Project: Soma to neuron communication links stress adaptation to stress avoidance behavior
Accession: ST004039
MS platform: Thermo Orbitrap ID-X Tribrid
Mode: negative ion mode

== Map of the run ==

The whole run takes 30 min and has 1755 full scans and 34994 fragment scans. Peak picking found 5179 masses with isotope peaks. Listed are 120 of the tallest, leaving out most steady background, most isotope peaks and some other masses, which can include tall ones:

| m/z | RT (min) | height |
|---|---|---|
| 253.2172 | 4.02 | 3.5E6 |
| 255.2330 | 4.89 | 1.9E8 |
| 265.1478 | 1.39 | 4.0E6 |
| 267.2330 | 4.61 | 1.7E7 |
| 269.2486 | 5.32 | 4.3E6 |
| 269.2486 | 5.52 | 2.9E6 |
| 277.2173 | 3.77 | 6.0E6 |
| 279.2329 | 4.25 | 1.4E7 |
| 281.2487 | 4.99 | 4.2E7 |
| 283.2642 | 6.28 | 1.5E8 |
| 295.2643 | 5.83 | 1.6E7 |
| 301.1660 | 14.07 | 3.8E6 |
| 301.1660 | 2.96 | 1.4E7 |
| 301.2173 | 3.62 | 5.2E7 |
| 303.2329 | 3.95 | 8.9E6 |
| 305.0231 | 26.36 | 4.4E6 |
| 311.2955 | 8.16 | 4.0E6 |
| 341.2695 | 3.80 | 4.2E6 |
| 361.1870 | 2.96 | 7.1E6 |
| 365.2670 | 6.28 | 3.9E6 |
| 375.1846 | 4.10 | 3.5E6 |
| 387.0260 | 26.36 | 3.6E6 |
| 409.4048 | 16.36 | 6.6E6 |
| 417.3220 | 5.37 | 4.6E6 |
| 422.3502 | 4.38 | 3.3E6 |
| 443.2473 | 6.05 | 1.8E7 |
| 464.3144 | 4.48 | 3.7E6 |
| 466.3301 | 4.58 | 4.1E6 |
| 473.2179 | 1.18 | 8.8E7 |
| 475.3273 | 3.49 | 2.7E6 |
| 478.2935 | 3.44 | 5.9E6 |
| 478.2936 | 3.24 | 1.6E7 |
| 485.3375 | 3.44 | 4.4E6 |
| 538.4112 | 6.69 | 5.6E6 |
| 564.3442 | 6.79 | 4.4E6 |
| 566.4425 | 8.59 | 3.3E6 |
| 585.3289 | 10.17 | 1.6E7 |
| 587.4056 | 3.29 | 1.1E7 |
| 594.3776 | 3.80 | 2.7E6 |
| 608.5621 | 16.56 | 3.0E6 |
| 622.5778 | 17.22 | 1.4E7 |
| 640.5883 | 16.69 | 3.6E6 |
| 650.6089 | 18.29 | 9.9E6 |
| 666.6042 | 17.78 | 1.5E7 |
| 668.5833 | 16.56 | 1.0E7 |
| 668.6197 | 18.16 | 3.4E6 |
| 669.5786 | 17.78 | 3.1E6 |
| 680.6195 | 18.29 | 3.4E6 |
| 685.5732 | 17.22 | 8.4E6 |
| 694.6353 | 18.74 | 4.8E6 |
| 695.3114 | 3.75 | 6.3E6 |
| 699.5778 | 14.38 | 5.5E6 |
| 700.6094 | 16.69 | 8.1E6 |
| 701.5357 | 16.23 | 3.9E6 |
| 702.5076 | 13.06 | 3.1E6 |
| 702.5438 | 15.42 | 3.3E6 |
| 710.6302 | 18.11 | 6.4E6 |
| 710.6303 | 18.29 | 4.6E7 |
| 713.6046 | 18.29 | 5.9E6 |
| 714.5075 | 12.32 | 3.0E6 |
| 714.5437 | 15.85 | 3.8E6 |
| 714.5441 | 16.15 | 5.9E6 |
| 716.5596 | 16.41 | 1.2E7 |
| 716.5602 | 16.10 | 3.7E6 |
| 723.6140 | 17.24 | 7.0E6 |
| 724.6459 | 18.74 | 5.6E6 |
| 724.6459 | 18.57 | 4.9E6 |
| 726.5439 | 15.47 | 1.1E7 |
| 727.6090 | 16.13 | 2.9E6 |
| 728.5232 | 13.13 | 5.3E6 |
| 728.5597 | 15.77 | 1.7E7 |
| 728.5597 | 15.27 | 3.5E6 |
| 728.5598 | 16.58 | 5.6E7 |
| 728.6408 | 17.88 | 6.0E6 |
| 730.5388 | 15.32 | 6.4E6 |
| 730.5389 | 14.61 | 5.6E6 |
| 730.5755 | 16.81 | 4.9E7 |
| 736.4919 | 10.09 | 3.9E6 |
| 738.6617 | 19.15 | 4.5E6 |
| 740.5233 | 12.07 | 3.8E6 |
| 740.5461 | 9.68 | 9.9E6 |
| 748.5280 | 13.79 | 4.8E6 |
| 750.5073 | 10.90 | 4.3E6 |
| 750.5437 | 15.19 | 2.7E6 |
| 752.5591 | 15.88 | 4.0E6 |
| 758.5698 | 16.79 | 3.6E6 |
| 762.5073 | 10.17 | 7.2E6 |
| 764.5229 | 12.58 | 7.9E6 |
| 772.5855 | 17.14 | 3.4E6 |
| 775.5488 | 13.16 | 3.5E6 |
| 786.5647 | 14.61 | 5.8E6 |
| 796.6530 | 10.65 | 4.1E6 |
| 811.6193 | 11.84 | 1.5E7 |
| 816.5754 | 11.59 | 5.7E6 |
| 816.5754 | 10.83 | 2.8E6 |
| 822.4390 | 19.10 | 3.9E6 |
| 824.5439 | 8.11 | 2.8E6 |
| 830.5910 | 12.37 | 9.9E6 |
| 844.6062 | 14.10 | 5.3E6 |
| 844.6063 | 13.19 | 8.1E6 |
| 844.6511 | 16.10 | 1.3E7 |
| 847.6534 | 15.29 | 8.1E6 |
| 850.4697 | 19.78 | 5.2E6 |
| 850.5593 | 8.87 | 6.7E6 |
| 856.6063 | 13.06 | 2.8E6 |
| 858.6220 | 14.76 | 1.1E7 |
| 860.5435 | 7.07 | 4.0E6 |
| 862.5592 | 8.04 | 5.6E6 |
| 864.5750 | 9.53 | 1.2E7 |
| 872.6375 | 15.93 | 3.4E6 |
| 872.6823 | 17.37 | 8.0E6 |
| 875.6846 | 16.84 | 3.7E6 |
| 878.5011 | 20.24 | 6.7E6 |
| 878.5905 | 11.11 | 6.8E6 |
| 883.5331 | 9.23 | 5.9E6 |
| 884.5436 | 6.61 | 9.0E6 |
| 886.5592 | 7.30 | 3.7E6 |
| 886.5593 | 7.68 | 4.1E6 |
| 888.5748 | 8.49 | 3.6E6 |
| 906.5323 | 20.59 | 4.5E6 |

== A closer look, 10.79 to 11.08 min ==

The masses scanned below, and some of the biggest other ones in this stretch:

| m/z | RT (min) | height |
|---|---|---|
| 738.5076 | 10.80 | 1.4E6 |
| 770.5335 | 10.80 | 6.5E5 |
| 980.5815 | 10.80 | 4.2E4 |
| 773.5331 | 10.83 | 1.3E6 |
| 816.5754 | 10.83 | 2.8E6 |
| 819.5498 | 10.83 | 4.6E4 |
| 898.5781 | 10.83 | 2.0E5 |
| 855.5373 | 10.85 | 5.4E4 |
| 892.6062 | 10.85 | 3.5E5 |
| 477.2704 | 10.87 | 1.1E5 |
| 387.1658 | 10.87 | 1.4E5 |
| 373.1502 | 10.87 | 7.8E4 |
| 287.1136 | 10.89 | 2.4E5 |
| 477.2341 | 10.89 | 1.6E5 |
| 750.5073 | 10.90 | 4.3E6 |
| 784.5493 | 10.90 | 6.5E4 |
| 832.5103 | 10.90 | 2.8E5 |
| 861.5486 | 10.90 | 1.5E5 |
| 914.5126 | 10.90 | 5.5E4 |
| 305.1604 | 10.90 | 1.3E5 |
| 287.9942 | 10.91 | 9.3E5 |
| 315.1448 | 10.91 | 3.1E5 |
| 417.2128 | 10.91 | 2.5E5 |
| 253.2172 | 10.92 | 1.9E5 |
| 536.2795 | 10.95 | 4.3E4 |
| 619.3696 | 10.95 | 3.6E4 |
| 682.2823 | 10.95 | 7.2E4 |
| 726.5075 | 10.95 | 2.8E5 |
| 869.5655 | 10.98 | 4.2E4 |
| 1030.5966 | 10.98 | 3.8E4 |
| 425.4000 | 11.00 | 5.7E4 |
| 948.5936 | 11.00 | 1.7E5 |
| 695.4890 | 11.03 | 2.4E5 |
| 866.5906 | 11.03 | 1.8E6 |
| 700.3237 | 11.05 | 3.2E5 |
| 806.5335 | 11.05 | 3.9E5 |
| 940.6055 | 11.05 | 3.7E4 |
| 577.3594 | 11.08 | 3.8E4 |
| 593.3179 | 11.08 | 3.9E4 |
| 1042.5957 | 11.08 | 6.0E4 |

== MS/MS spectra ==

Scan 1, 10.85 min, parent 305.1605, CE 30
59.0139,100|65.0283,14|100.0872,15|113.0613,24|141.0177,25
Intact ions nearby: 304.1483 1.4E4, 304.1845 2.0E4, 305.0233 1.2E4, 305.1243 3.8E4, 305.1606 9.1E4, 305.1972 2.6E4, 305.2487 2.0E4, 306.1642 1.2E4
Ion formula probably C14H25O7-. (p = 0.84) The spectrum may be mixed.
Peak formulas, by exact mass:
- 113.0613 = C6H9O2- (loss of C8H16O5)
- 59.0139 = C2H3O2-

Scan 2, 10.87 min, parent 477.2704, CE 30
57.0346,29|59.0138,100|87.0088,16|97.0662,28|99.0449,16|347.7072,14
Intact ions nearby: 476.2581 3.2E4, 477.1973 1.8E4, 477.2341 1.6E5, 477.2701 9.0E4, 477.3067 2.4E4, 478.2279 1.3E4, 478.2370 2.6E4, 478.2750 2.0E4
Ion formula probably C23H41O10-. This ion alone may not settle the call. (p = 0.85) The spectrum may be mixed.
Peak formulas, by exact mass:
- 99.0449 = C5H7O2-
- 97.0662 = C6H9O-
- 87.0088 = C3H3O3-
- 59.0138 = C2H3O2-
- 57.0346 = C3H5O-

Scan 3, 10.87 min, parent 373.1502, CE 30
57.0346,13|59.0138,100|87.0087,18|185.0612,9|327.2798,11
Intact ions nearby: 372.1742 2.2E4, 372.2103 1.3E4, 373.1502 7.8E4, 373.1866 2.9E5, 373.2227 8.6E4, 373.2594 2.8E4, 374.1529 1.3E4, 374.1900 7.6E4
Composition C17H25O9-; not identified further. (p = 0.97).
Peak formulas, by exact mass:
- 185.0612 = C12H9O2-
- 87.0087 = C3H3O3-
- 59.0138 = C2H3O2-
- 57.0346 = C3H5O-

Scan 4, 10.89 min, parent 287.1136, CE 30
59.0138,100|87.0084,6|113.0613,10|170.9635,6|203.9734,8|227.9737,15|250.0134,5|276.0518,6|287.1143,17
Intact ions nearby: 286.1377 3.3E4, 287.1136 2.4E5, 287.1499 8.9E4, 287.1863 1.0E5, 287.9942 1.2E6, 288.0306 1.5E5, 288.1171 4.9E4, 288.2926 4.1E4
Ion formula probably C13H19O7-. (p = 0.56).
Peak formulas, by exact mass:
- 287.1143 = precursor
- 113.0613 = C6H9O2- (loss of C7H10O5)
- 87.0084 = C3H3O3-
- 59.0138 = C2H3O2-

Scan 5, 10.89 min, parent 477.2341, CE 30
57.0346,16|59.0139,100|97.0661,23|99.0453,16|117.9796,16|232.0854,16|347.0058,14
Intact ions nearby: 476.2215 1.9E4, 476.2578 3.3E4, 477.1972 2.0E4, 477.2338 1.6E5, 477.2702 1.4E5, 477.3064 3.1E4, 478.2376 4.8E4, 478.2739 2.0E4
Ion formula probably C22H37O11-. (p = 0.54) The spectrum may be mixed.
Peak formulas, by exact mass:
- 99.0453 = C5H7O2-
- 97.0661 = C6H9O-
- 59.0139 = C2H3O2-
- 57.0346 = C3H5O-

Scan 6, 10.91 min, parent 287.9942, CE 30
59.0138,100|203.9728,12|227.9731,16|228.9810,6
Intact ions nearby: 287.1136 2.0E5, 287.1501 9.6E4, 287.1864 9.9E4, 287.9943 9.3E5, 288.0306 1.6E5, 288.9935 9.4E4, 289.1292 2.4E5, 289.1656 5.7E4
Ranked ion formulas (unconfirmed): C8H8N3O5P2- 0.57. The first would be C8H9N3O5P2 as [M-H]-. If C8H8N3O5P2-: fragment formulas: 227.9731 C6H4N3O3P2-, 203.9728 C4H4N3O3P2-, 59.0138 C2H3O2-. Mass differences fit C2H4O2 to 227.9731.

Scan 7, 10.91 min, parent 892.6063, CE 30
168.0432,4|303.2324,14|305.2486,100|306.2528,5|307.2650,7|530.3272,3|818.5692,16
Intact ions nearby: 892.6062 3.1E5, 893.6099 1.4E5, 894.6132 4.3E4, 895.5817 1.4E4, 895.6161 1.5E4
PC 20:3_20:3, C48H84NO8P, [M+CH3COO]-; phosphatidylcholine by its class-specific fragments. Double-bond positions are not determined.
Peak formulas, by exact mass:
- 818.5692 = C47H81NO8P- (loss of C3H6O2)
- 307.2650 = C20H35O2-
- 305.2486 = C20H33O2-
- 303.2324 = C20H31O2-

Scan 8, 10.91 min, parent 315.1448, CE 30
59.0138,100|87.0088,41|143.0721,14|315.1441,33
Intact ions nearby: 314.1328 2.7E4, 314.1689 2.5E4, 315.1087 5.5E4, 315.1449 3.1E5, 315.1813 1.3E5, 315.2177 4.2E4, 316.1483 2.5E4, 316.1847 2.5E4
Composition C15H23O7-; not identified further. A better scan would help confirm this. (p = 0.93).
Peak formulas, by exact mass:
- 315.1441 = precursor
- 143.0721 = C7H11O3- (loss of C8H12O4)
- 87.0088 = C3H3O3-
- 59.0138 = C2H3O2-

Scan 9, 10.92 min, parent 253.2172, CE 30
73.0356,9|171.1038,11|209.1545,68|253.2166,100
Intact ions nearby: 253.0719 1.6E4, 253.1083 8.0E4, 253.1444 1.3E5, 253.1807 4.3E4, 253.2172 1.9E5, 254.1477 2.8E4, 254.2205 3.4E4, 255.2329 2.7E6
Likely formula C16H30O2 ([M-H]-, ion C16H29O2-). (p = 0.82) The spectrum may be mixed.
Peak formulas, by exact mass:
- 253.2166 = precursor
- 209.1545 = C13H21O2- (loss of C3H8)

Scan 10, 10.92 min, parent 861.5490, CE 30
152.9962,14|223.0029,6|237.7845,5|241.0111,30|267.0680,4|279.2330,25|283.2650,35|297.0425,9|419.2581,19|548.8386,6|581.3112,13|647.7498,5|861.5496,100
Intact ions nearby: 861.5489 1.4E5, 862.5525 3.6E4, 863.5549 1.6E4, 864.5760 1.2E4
Level 3: PI 18:0_18:2 | C45H83O13P | [M-H]-. Double-bond positions are not determined.
Peak formulas, by exact mass:
- 861.5496 = precursor
- 581.3112 = C27H50O11P-
- 283.2650 = C18H35O2-
- 279.2330 = C18H31O2-
- 241.0111 = C6H10O8P-
- 152.9962 = C3H6O5P-

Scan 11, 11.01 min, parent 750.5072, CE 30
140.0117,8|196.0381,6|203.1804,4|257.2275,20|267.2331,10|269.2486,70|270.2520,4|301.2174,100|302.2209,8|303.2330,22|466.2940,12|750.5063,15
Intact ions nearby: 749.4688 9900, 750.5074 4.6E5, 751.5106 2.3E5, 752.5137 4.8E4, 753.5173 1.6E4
[M-H]- of PE 17:0_20:5, C42H74NO8P (rule-based lipid annotation).
Peak formulas, by exact mass:
- 750.5063 = precursor
- 466.2940 = C22H45NO7P-
- 303.2330 = C20H31O2-
- 301.2174 = C20H29O2-
- 269.2486 = C17H33O2-
- 267.2331 = C17H31O2-
- 257.2275 = C19H29-
- 196.0381 = C5H11NO5P-
- 140.0117 = C2H7NO4P-

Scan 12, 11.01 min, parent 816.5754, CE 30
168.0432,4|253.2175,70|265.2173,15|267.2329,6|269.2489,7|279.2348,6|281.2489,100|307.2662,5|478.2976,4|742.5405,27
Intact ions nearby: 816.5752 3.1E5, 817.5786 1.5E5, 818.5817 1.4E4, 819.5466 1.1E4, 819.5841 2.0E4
The fragments point to phosphatidylcholine: PC 16:1_18:1, C42H80NO8P, [M+CH3COO]-. Double-bond positions are not determined.
Peak formulas, by exact mass:
- 742.5405 = C41H77NO8P- (loss of C3H6O2)
- 281.2489 = C18H33O2-
- 269.2489 = C17H33O2-
- 267.2329 = C17H31O2-
- 265.2173 = C17H29O2-
- 253.2175 = C16H29O2-

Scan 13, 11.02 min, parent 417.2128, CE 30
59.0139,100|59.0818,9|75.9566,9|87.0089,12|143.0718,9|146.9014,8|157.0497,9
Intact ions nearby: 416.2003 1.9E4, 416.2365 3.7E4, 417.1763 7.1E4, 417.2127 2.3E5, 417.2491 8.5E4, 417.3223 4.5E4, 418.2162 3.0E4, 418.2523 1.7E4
Composition C20H33O9-; not identified further. (p = 0.97).
Peak formulas, by exact mass:
- 157.0497 = C7H9O4-
- 143.0718 = C7H11O3-
- 87.0089 = C3H3O3-
- 59.0139 = C2H3O2-

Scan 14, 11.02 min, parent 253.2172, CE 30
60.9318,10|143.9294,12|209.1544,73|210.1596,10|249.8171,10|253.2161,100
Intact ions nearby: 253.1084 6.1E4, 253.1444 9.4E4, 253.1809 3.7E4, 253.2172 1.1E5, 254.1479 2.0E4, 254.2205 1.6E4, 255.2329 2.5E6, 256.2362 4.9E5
Composition C16H29O2-; not identified further. Possibly formed in the source. (p = 0.97).
Peak formulas, by exact mass:
- 253.2161 = precursor
- 209.1544 = C13H21O2- (loss of C3H8)

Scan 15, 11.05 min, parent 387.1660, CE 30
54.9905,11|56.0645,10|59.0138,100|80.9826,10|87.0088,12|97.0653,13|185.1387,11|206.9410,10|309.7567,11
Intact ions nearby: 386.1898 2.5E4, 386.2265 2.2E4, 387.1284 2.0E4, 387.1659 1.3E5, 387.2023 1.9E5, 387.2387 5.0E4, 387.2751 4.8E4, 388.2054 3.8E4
Composition C18H27O9-; not identified further. (p = 0.98).
Peak formulas, by exact mass:
- 97.0653 = C6H9O-
- 87.0088 = C3H3O3-
- 59.0138 = C2H3O2-

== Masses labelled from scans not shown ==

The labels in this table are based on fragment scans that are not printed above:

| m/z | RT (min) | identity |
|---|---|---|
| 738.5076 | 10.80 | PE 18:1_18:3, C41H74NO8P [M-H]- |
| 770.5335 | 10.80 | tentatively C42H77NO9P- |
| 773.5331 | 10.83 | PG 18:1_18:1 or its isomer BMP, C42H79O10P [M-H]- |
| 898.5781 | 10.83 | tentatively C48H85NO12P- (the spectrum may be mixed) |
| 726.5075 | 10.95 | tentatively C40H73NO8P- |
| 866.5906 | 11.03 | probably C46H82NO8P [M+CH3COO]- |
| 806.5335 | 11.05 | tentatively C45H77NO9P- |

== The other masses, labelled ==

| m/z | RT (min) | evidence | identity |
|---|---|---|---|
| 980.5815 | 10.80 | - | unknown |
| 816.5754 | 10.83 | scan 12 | PC 16:1_18:1, C42H80NO8P [M+CH3COO]- |
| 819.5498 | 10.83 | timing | probably [M+NO3]- of the molecule that gives 816.5754 (PC 16:1_18:1) |
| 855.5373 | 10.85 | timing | probably [M-H+CH3COONa]- of the molecule that gives 773.5331 (PG 18:1_18:1 or its isomer BMP) |
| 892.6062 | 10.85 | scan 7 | PC 20:3_20:3, C48H84NO8P [M+CH3COO]- |
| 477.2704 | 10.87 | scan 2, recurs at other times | tentatively C23H41O10- (the spectrum may be mixed) (perhaps background, or a peak's tail) |
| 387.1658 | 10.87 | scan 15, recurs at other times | C18H27O9- (perhaps background, or a peak's tail) |
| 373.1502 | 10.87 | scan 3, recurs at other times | C17H25O9- (perhaps background, or a peak's tail) |
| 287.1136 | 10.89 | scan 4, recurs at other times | tentatively C13H19O7- (perhaps background, or a peak's tail) |
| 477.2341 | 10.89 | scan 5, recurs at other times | tentatively C22H37O11- (the spectrum may be mixed) (perhaps background, or a peak's tail) |
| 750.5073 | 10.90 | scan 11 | PE 17:0_20:5, C42H74NO8P [M-H]- |
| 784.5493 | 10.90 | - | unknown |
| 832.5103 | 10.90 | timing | probably [M-H+CH3COONa]- of the molecule that gives 750.5073 (PE 17:0_20:5) |
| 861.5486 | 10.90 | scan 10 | PI 18:0_18:2, C45H83O13P [M-H]- |
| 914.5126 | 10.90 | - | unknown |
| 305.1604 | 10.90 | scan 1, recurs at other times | tentatively C14H25O7- (the spectrum may be mixed) (perhaps background, or a peak's tail) |
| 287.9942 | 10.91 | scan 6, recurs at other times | unknown (perhaps background, or a peak's tail) |
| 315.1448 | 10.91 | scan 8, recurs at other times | probably C15H23O7- (perhaps background, or a peak's tail) |
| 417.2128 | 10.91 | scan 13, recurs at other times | C20H33O9- (perhaps background, or a peak's tail) |
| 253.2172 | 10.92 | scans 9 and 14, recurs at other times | probably C16H30O2 [M-H]- (the spectrum may be mixed) (perhaps background, or a peak's tail) |
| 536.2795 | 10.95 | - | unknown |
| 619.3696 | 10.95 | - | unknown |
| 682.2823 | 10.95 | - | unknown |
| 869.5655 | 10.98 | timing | probably [M+NO3]- of the molecule that gives 866.5906 (C46H82NO8P) |
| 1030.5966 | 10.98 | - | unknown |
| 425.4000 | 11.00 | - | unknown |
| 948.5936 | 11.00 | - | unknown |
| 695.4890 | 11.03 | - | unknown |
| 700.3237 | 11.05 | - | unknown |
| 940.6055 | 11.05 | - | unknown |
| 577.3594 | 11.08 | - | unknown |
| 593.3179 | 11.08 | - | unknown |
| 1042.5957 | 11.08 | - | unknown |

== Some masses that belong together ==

- At 10.83 min, 2 masses probably come from one molecule, PC 16:1_18:1 (C42H80NO8P): 816.5754 [M+CH3COO]- and 819.5498 [M+NO3]-.
- At 10.83 min, 2 masses probably come from one molecule, PG 18:1_18:1 or its isomer BMP (C42H79O10P): 773.5331 [M-H]- and 855.5373 [M-H+CH3COONa]-.
- At 10.90 min, 2 masses probably come from one molecule, PE 17:0_20:5 (C42H74NO8P): 750.5073 [M-H]- and 832.5103 [M-H+CH3COONa]-.
- At 11.03 min, 2 masses probably come from one molecule, C46H82NO8P: 866.5906 [M+CH3COO]- and 869.5655 [M+NO3]-.